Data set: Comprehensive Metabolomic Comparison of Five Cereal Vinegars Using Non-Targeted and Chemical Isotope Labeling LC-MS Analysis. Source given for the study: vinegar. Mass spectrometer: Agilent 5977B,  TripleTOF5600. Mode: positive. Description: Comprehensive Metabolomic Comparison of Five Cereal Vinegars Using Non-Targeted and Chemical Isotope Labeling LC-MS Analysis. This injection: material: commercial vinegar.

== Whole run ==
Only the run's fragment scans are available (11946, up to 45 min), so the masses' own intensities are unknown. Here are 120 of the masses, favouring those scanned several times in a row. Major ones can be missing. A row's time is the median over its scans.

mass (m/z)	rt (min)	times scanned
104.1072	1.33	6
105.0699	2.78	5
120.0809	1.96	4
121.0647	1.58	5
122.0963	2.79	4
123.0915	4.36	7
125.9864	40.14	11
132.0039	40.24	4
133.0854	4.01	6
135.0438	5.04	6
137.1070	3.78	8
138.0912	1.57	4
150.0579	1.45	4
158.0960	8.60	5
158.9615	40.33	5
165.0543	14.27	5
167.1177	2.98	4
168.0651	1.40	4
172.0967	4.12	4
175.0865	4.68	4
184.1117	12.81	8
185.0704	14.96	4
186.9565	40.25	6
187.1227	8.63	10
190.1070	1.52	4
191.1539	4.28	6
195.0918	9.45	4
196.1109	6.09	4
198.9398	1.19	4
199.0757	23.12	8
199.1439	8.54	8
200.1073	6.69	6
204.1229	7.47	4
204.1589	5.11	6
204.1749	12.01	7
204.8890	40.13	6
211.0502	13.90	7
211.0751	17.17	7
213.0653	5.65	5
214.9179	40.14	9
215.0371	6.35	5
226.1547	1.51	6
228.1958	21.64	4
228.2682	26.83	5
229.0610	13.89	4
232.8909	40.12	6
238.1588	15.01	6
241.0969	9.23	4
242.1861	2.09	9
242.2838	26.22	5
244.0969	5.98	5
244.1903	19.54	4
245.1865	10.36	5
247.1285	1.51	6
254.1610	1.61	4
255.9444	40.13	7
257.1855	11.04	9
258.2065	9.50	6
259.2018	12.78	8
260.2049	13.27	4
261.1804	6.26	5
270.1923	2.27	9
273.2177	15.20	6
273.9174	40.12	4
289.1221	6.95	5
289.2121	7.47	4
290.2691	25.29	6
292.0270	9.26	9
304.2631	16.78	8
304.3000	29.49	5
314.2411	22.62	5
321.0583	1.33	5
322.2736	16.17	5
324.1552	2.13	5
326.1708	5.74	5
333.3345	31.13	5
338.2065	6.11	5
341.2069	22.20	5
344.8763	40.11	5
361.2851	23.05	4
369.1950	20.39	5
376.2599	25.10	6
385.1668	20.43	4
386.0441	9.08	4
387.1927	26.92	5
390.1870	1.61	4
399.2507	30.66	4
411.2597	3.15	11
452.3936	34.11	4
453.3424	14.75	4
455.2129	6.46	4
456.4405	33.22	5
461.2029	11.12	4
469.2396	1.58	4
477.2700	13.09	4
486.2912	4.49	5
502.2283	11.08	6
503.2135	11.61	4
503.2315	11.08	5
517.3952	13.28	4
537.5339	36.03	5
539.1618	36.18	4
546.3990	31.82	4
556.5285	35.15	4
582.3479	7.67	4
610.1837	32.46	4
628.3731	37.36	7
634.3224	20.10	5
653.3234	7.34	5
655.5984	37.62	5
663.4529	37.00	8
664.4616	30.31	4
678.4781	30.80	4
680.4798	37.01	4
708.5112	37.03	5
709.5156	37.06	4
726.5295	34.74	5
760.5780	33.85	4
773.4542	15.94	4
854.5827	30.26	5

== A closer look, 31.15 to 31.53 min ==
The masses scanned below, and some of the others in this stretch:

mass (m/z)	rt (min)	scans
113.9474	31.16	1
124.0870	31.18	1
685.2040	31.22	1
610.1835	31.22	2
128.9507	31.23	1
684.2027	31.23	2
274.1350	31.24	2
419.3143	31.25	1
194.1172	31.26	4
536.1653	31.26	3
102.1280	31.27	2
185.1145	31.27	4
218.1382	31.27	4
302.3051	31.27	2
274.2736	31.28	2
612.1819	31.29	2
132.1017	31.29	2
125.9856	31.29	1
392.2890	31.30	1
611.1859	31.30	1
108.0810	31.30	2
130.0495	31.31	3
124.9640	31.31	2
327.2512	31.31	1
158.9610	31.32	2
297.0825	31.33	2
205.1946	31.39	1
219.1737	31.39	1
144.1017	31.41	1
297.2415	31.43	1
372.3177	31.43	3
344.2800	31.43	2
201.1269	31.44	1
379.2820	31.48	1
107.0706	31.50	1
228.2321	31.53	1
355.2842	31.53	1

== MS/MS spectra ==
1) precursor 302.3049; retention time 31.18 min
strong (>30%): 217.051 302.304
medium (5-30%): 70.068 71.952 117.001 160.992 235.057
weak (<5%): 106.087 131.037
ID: Tentative composition C18H40NO2+.

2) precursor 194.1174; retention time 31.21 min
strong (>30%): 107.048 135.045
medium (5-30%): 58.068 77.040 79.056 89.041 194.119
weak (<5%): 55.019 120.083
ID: Ion formula C11H16NO2+; adduct and structure open. Estimated probability 1.00.
Fragment ions: 194.119 precursor; 135.045 C8H7O2+ loss of C3H9N; 107.048 C7H7O+ loss of C4H9NO

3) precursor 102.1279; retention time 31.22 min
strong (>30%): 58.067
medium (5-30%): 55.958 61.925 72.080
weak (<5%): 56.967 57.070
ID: C6H16N+; most likely C6H15N as [M+H]+. No structure assigned. Some main peaks are unassigned, so the spectrum may be mixed.

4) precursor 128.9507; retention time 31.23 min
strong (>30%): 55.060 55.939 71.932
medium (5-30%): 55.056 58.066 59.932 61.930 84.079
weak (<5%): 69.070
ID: Likely inorganic or metal-containing ion. Estimated probability 0.80.

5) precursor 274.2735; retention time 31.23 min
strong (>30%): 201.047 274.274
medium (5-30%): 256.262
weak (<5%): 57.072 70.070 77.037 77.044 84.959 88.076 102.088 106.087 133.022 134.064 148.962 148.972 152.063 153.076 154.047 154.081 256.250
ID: Ion formula C16H36NO2+; adduct and structure open.

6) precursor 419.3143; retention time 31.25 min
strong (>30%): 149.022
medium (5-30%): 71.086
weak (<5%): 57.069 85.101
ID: Tentative composition C26H43O4+. This spectrum alone may not be enough to confirm it.

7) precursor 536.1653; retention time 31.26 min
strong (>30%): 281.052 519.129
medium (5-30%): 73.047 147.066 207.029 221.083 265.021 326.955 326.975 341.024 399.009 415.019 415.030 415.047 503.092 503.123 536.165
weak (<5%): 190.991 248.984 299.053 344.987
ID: Likely siloxane background ion. This scan alone may not settle the call. Estimated probability 0.93.

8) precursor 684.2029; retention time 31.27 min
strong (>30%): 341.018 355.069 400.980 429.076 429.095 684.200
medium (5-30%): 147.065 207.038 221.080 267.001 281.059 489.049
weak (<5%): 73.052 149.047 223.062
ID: Likely siloxane background ion. Estimated probability 0.95.

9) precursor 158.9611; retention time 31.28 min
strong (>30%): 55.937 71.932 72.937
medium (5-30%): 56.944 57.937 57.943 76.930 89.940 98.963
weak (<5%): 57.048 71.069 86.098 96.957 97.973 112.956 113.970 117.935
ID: Likely inorganic or metal-containing ion. Estimated probability 0.80.

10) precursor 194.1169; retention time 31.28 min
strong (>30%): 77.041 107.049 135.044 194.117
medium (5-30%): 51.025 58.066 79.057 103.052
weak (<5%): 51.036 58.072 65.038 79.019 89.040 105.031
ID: Ion formula C11H16NO2+; adduct and structure open. Estimated probability 1.00.
Fragment ions: 194.117 precursor; 135.044 C8H7O2+ loss of C3H9N; 107.049 C7H7O+ loss of C4H9NO; 58.066 C3H8N+

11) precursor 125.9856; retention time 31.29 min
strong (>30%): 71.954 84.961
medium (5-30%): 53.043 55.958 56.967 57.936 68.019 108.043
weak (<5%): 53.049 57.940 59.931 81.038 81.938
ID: Likely inorganic or metal-containing ion. Estimated probability 0.80.

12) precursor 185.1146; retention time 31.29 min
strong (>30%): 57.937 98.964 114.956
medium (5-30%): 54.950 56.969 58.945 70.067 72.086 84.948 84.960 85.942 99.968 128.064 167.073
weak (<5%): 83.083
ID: Likely inorganic or metal-containing ion. Estimated probability 0.80.

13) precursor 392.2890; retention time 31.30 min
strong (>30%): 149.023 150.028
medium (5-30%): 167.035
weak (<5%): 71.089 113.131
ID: Tentative composition C22H38N3O3+. This spectrum alone may not be enough to confirm it. Estimated probability 0.56.
Fragment ions: 149.023 C8H5O3+

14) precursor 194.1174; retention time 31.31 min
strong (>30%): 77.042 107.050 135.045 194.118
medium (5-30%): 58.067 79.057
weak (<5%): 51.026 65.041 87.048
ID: Ion formula C11H16NO2+; adduct and structure open. Estimated probability 1.00.
Fragment ions: 194.118 precursor; 135.045 C8H7O2+ loss of C3H9N; 107.050 C7H7O+ loss of C4H9NO

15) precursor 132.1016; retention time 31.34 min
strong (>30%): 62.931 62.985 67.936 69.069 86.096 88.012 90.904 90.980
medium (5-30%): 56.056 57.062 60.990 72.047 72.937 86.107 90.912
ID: C6H14NO2+; most likely C6H13NO2 as [M+H]+. No structure assigned. Some main peaks are unassigned, so the spectrum may be mixed.

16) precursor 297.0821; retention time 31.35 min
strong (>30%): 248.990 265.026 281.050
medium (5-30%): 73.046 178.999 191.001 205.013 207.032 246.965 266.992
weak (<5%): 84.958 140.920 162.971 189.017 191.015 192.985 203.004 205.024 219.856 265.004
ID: Likely siloxane background ion. Estimated probability 0.95.

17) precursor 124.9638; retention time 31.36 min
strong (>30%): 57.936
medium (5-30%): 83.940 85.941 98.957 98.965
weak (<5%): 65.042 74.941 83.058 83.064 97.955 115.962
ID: Likely inorganic or metal-containing ion. Estimated probability 0.80.

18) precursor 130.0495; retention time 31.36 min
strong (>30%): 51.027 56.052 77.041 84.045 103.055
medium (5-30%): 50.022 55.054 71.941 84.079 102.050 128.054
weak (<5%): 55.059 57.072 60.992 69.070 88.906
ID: Ion formula C5H8NO3+; adduct and structure open. Some main peaks are unassigned, so the spectrum may be mixed.

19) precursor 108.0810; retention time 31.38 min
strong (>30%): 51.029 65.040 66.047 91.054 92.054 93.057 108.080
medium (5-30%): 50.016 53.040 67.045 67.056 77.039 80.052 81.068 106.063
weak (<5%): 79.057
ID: Ion formula C7H10N+; adduct and structure open. This scan alone may not settle the call.

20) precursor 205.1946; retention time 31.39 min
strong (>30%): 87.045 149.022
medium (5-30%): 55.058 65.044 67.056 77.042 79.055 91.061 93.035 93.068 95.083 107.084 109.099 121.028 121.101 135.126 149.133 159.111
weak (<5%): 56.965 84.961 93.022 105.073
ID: Tentative composition C15H25+. This spectrum alone may not be enough to confirm it. Some main peaks are unassigned, so the spectrum may be mixed.

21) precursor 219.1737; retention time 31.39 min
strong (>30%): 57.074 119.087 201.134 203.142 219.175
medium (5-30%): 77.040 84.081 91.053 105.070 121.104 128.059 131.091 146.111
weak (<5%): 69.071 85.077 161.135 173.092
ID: By mass alone: 105.070 C8H9+, 69.071 C5H9+.

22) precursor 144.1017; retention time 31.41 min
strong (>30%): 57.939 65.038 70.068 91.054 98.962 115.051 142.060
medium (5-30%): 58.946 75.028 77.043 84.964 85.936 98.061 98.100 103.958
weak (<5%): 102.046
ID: Tentative composition C7H14NO2+. Some main peaks are unassigned, so the spectrum may be mixed.

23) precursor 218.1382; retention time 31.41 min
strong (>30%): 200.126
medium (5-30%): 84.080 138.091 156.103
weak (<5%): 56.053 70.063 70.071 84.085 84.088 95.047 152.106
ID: Tentative composition C10H20NO4+. Another ion of the same compound would help confirm this.

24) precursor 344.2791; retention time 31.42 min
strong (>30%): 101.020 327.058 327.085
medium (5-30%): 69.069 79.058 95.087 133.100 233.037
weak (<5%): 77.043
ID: Tentative composition C19H38NO4+. Some main peaks are unassigned, so the spectrum may be mixed.

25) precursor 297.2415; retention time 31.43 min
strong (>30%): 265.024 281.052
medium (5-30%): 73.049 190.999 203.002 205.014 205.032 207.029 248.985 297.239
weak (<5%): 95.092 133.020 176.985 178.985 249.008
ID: Likely siloxane background ion. Estimated probability 0.95.

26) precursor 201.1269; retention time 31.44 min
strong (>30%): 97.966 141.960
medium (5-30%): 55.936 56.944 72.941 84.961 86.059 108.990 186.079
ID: Tentative composition C14H17O+. Possibly formed in the source. Some main peaks are unassigned, so the spectrum may be mixed.

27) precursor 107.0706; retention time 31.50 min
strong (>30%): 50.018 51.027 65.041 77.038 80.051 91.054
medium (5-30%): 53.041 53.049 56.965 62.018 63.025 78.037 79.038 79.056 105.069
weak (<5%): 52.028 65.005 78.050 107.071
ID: Tentative composition C4H11O3+. This spectrum alone may not be enough to confirm it. Some main peaks are unassigned, so the spectrum may be mixed.

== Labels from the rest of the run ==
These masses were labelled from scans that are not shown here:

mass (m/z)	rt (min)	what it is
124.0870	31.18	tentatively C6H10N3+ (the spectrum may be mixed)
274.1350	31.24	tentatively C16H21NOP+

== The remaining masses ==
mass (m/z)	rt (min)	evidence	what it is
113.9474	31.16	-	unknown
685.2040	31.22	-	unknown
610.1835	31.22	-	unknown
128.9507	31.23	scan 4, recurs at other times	probably an inorganic or metal-containing ion (perhaps background, or a peak's tail)
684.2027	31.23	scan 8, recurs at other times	probably a siloxane background ion (perhaps background, or a peak's tail)
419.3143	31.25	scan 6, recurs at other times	tentatively C26H43O4+ (perhaps background, or a peak's tail)
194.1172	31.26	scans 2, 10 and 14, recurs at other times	C11H16NO2+ (perhaps background, or a peak's tail)
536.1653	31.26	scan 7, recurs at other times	probably a siloxane background ion (perhaps background, or a peak's tail)
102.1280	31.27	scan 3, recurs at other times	probably C6H15N [M+H]+ (the spectrum may be mixed) (perhaps background, or a peak's tail)
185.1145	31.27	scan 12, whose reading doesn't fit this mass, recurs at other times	unknown (perhaps background, or a peak's tail)
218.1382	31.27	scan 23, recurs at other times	tentatively C10H20NO4+ (perhaps background, or a peak's tail)
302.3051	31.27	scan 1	tentatively C18H40NO2+
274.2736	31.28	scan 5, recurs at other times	probably C16H36NO2+ (perhaps background, or a peak's tail)
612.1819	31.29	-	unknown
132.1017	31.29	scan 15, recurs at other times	probably C6H13NO2 [M+H]+ (the spectrum may be mixed) (perhaps background, or a peak's tail)
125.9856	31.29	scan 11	probably an inorganic or metal-containing ion
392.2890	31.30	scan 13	tentatively C22H38N3O3+
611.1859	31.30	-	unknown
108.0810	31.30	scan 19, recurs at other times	probably C7H10N+ (perhaps background, or a peak's tail)
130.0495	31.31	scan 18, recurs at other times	probably C5H8NO3+ (the spectrum may be mixed) (perhaps background, or a peak's tail)
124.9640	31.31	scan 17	probably an inorganic or metal-containing ion
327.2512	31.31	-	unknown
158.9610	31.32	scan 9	probably an inorganic or metal-containing ion
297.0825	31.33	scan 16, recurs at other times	probably a siloxane background ion (perhaps background, or a peak's tail)
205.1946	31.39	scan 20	tentatively C15H25+ (the spectrum may be mixed)
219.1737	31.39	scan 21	unknown
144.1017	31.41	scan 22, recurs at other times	tentatively C7H14NO2+ (the spectrum may be mixed) (perhaps background, or a peak's tail)
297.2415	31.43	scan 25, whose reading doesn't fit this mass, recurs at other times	unknown (perhaps background, or a peak's tail)
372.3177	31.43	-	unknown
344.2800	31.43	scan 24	tentatively C19H38NO4+ (the spectrum may be mixed)
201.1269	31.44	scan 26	tentatively C14H17O+ (the spectrum may be mixed)
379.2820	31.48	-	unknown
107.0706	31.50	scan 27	tentatively C4H11O3+ (the spectrum may be mixed)
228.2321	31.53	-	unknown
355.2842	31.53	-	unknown